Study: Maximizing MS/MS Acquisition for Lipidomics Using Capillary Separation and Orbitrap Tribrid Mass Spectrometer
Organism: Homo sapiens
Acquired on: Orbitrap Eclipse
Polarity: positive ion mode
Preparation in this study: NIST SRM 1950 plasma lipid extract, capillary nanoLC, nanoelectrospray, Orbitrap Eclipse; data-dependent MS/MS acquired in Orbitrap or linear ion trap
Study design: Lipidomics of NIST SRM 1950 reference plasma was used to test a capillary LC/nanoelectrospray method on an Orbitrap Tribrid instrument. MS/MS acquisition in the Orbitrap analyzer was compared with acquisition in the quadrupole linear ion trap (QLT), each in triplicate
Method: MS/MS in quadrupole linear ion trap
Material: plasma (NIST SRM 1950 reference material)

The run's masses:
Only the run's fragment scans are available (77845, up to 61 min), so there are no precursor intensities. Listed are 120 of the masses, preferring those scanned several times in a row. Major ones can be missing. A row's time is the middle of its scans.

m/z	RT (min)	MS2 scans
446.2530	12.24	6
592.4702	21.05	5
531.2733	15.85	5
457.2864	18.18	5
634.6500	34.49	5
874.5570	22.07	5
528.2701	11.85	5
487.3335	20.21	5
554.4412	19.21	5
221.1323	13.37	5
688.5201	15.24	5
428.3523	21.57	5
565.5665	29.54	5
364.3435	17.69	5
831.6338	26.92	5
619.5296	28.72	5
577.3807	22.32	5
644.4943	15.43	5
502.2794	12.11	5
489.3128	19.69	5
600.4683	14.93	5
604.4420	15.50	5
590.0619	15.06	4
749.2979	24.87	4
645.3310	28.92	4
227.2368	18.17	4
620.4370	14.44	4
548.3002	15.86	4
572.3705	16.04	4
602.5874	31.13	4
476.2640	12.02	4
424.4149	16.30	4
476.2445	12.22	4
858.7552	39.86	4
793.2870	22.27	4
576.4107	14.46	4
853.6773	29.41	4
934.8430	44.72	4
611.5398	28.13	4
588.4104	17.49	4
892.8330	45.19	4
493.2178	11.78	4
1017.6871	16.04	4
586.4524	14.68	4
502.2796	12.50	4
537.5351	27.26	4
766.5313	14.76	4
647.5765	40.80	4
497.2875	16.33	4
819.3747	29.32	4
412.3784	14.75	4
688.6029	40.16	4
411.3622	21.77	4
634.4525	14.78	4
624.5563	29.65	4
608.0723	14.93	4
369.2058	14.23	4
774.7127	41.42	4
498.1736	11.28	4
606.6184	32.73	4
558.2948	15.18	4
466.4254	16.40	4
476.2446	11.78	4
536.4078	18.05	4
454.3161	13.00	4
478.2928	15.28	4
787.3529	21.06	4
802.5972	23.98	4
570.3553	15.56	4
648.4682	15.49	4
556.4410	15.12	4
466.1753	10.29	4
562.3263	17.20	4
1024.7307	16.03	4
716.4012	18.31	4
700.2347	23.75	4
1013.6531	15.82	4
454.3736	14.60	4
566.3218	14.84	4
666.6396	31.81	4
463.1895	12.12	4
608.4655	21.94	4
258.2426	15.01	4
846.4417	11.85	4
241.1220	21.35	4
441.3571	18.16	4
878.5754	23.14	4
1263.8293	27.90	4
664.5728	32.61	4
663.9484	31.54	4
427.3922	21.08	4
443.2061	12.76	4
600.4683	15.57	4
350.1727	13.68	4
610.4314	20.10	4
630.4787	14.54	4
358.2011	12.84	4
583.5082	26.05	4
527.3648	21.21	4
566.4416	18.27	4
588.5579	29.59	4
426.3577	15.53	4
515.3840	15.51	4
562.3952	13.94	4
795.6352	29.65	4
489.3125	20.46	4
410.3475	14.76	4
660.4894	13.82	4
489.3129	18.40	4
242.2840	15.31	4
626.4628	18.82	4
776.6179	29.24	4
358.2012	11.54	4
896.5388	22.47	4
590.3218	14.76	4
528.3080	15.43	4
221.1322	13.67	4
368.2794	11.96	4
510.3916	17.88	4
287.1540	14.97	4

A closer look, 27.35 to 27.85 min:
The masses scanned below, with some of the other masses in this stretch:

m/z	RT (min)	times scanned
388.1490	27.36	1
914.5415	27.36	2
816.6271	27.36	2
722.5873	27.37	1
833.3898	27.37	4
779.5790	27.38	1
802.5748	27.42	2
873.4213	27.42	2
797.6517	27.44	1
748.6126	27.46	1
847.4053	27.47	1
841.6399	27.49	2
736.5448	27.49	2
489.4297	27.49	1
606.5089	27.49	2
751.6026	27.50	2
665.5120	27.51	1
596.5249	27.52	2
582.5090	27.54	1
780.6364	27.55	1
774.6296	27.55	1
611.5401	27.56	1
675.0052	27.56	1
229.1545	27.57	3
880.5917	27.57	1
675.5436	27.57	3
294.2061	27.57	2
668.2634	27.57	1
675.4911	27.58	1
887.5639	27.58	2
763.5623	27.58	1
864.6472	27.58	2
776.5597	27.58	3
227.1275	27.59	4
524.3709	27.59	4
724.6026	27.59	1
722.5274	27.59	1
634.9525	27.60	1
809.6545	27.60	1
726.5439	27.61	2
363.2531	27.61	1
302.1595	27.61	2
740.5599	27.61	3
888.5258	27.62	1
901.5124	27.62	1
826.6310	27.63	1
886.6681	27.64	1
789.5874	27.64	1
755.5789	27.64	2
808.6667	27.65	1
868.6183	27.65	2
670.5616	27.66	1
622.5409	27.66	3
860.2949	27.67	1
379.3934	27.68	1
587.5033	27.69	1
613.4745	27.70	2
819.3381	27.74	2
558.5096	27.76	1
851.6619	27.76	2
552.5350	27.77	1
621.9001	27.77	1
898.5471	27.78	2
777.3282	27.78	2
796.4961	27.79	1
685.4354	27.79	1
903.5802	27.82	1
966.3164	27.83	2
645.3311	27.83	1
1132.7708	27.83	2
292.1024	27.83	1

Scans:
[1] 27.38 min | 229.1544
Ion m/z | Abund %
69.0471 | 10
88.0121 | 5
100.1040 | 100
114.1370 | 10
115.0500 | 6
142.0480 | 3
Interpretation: Ion formula probably C11H21N2O3+. A better scan would help confirm this. Much of the strong signal is not assigned to this ion.

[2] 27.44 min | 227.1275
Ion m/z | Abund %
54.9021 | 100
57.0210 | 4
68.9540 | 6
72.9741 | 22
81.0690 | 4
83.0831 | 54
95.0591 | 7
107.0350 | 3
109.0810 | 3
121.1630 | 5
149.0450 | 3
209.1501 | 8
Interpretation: Ion formula C12H19O4+; adduct and structure open. A better scan would help confirm this. Much of the strong signal is not assigned to this ion.

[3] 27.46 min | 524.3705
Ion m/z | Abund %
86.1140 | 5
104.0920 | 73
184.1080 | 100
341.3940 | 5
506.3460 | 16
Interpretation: Ion formula probably C26H55NO7P+. A better scan would help confirm this. (p = 0.77)

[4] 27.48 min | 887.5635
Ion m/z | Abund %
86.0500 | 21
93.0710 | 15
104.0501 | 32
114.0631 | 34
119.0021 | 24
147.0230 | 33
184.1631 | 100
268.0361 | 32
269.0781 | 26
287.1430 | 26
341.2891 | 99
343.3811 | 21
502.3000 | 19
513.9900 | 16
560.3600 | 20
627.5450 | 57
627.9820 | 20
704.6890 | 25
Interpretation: Ion formula probably C47H84O13P+. This ion alone may not settle the call. Much of the strong signal is not assigned to this ion.

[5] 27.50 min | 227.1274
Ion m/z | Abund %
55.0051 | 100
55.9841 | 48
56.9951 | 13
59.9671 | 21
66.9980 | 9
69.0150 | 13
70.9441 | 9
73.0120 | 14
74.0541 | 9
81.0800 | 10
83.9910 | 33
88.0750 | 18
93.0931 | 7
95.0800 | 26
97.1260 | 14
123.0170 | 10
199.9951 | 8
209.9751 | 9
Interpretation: Ion formula C12H19O4+; adduct and structure open. A better scan would help confirm this. Much of the strong signal is not assigned to this ion.

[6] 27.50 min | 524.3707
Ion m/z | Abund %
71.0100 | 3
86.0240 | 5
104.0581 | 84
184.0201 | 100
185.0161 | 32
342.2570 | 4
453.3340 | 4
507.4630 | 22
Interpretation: Ion formula C26H55NO7P+; adduct and structure open. A better scan would help confirm this. Much of the strong signal is not assigned to this ion.

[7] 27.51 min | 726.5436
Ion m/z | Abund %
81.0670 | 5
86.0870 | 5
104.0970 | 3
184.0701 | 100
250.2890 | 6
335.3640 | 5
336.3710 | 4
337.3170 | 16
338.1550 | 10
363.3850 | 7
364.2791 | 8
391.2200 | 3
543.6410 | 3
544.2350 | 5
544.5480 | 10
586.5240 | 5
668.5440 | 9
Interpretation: Ion formula probably C41H77NO7P+.

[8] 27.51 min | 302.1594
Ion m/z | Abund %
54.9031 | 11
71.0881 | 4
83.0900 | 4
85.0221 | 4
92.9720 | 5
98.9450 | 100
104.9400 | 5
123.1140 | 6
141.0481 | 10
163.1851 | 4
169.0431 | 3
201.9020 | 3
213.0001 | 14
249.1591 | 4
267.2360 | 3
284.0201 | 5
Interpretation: Ion formula probably C14H24NO6+. A better scan would help confirm this. Much of the strong signal is not assigned to this ion.

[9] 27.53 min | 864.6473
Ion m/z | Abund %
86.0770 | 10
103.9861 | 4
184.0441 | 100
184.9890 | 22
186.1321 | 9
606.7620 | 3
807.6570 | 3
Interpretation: Ion formula probably C50H91NO8P+.

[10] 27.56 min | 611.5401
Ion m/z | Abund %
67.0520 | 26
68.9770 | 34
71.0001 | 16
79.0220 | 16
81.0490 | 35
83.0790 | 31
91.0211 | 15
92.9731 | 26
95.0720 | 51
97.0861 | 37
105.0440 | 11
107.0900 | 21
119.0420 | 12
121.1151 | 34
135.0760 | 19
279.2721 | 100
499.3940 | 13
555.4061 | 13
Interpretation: Unknown.

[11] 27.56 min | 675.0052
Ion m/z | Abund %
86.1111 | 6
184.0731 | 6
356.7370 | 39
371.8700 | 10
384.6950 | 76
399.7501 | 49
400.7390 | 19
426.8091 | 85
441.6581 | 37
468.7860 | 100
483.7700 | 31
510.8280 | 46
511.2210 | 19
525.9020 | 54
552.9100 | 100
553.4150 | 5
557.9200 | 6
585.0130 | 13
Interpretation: Likely inorganic or metal-containing ion. (p = 0.65)

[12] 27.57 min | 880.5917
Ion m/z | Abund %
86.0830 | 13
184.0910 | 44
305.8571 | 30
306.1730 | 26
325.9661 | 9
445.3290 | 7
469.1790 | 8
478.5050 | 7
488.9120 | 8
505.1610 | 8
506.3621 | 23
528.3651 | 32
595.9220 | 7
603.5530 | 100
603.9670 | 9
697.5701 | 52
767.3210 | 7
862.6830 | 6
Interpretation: Ion formula probably C45H87NO13P+. (p = 0.74) Class: Glycerophospholipids.

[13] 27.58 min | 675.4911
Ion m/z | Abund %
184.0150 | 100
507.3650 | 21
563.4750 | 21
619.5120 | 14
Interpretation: Formula candidates: C37H68N2NaO7+ 0.11.

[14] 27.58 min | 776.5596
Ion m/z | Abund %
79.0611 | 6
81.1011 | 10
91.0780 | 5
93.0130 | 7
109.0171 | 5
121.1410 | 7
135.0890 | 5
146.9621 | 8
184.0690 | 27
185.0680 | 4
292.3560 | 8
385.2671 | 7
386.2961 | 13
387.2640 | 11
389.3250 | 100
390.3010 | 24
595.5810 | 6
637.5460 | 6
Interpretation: Assigned ions: 595.5810 C42H75O+, 387.2640 C21H40O4P+. Ion formula probably C45H79NO7P+.

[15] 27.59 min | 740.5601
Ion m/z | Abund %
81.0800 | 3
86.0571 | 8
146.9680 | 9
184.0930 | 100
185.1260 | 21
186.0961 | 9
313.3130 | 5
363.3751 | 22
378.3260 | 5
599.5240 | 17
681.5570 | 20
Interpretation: Ion formula probably C42H79NO7P+. A better scan would help confirm this.

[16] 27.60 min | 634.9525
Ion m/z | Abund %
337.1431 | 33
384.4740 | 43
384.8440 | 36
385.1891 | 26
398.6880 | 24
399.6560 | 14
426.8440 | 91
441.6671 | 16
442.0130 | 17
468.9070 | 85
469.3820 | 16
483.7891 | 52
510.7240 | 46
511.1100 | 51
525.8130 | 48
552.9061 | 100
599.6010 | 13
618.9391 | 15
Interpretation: Likely inorganic or metal-containing ion. (p = 0.65)

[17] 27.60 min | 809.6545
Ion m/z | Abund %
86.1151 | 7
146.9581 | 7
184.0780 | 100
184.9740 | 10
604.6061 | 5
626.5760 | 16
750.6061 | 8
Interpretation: Ion formula probably C47H90N2O6P+. Much of the strong signal is not assigned to this ion.

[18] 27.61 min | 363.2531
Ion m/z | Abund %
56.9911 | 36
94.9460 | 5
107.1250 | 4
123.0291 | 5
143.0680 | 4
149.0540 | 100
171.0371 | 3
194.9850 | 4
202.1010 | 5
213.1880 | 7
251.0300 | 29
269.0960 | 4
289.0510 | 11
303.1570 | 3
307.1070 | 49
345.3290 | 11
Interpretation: Ion formula probably C22H35O4+. Much of the strong signal is not assigned to this ion.

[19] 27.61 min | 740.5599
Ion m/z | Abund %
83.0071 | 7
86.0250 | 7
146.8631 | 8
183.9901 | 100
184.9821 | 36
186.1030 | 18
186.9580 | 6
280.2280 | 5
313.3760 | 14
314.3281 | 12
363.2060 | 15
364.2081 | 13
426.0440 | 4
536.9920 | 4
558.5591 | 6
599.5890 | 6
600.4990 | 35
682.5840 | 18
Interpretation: Ion formula probably C42H79NO7P+. A better scan would help confirm this. Much of the strong signal is not assigned to this ion.

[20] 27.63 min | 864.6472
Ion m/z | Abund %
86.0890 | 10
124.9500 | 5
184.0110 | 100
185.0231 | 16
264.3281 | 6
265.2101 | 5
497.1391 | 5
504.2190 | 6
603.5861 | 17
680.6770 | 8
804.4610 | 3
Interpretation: Ion formula probably C50H91NO8P+. Much of the strong signal is not assigned to this ion.

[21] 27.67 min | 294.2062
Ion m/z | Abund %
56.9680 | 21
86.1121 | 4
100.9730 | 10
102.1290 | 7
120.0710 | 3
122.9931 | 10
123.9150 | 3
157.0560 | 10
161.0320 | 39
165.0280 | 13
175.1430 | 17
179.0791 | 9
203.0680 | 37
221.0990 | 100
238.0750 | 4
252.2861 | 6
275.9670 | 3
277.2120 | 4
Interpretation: Ion formula probably C17H28NO3+. Much of the strong signal is not assigned to this ion.

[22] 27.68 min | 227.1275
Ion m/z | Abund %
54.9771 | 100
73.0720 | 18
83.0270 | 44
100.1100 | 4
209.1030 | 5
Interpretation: Ion formula C12H19O4+; adduct and structure open. A better scan would help confirm this. Much of the strong signal is not assigned to this ion.

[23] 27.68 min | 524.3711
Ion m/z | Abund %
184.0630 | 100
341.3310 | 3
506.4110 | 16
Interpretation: Ion formula probably C26H55NO7P+. A better scan would help confirm this.

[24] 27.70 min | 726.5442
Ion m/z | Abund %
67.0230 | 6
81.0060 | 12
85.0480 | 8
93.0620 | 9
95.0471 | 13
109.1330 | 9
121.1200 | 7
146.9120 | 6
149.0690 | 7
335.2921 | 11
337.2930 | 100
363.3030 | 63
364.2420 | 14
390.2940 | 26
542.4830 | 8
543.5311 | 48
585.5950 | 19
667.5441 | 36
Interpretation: Ion formula probably C41H77NO7P+. A better scan would help confirm this.

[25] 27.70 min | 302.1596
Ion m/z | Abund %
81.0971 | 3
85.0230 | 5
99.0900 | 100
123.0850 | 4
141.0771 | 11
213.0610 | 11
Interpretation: Ion formula C14H24NO6+; adduct and structure open. A better scan would help confirm this.

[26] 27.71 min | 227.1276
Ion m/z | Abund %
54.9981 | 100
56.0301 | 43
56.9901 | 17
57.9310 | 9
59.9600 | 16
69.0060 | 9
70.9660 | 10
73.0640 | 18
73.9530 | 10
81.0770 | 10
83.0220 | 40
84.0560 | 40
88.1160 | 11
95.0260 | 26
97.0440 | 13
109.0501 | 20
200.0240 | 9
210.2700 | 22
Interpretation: Ion formula C12H19O4+; adduct and structure open. A better scan would help confirm this. Much of the strong signal is not assigned to this ion.

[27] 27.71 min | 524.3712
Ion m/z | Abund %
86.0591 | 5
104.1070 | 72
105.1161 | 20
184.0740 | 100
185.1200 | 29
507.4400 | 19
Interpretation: Assigned ions: 104.1070 C5H14NO+, 86.0591 C4H8NO+. [M+H]+ of LPC 18:0, C26H54NO7P (rule-based lipid annotation).

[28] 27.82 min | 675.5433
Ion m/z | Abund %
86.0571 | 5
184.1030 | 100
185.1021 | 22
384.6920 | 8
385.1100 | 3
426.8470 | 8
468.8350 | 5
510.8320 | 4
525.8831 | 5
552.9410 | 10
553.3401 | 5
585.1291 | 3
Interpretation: Ion formula C37H76N2O6P+; adduct and structure open. A better scan would help confirm this. Much of the strong signal is not assigned to this ion.

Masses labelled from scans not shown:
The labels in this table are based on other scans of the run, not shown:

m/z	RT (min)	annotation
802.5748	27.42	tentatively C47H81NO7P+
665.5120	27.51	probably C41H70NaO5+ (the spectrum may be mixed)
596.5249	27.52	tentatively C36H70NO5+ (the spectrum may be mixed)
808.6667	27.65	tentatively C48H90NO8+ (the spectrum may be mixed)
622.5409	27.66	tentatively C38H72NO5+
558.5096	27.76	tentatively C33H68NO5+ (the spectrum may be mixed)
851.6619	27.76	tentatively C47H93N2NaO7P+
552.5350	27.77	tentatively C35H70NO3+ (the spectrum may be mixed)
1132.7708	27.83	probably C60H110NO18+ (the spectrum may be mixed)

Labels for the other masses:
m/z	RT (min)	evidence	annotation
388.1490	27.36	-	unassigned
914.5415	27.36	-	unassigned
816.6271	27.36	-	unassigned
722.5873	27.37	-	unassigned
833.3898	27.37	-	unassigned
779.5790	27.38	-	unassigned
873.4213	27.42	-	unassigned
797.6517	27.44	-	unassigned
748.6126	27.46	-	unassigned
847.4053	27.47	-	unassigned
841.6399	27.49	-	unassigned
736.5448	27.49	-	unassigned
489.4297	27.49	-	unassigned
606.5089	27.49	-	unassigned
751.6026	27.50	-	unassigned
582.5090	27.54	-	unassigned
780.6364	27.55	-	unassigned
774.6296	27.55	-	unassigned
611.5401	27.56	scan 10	unassigned
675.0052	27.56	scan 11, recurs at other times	probably an inorganic or metal-containing ion (perhaps background, or a peak's tail)
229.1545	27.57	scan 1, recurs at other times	tentatively C11H21N2O3+ (the spectrum may be mixed) (perhaps background, or a peak's tail)
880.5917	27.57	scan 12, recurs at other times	tentatively C45H87NO13P+ (perhaps background, or a peak's tail)
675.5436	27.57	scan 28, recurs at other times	probably C37H76N2O6P+ (the spectrum may be mixed) (perhaps background, or a peak's tail)
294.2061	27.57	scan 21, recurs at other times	tentatively C17H28NO3+ (the spectrum may be mixed) (perhaps background, or a peak's tail)
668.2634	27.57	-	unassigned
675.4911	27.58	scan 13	unassigned
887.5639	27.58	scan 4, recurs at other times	tentatively C47H84O13P+ (the spectrum may be mixed) (perhaps background, or a peak's tail)
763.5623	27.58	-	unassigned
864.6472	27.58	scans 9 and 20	tentatively C50H91NO8P+
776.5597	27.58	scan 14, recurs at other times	tentatively C45H79NO7P+ (perhaps background, or a peak's tail)
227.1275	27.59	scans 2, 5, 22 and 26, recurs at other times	probably C12H19O4+ (the spectrum may be mixed) (perhaps background, or a peak's tail)
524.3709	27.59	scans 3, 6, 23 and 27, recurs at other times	LPC 18:0, C26H54NO7P [M+H]+ (perhaps background, or a peak's tail)
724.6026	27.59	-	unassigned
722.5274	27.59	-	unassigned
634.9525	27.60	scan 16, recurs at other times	probably an inorganic or metal-containing ion (perhaps background, or a peak's tail)
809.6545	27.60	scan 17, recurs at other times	tentatively C47H90N2O6P+ (the spectrum may be mixed) (perhaps background, or a peak's tail)
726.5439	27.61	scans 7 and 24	tentatively C41H77NO7P+
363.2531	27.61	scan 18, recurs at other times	tentatively C22H35O4+ (the spectrum may be mixed) (perhaps background, or a peak's tail)
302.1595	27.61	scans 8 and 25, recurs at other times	tentatively C14H24NO6+ (the spectrum may be mixed) (perhaps background, or a peak's tail)
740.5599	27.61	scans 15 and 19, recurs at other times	tentatively C42H79NO7P+ (perhaps background, or a peak's tail)
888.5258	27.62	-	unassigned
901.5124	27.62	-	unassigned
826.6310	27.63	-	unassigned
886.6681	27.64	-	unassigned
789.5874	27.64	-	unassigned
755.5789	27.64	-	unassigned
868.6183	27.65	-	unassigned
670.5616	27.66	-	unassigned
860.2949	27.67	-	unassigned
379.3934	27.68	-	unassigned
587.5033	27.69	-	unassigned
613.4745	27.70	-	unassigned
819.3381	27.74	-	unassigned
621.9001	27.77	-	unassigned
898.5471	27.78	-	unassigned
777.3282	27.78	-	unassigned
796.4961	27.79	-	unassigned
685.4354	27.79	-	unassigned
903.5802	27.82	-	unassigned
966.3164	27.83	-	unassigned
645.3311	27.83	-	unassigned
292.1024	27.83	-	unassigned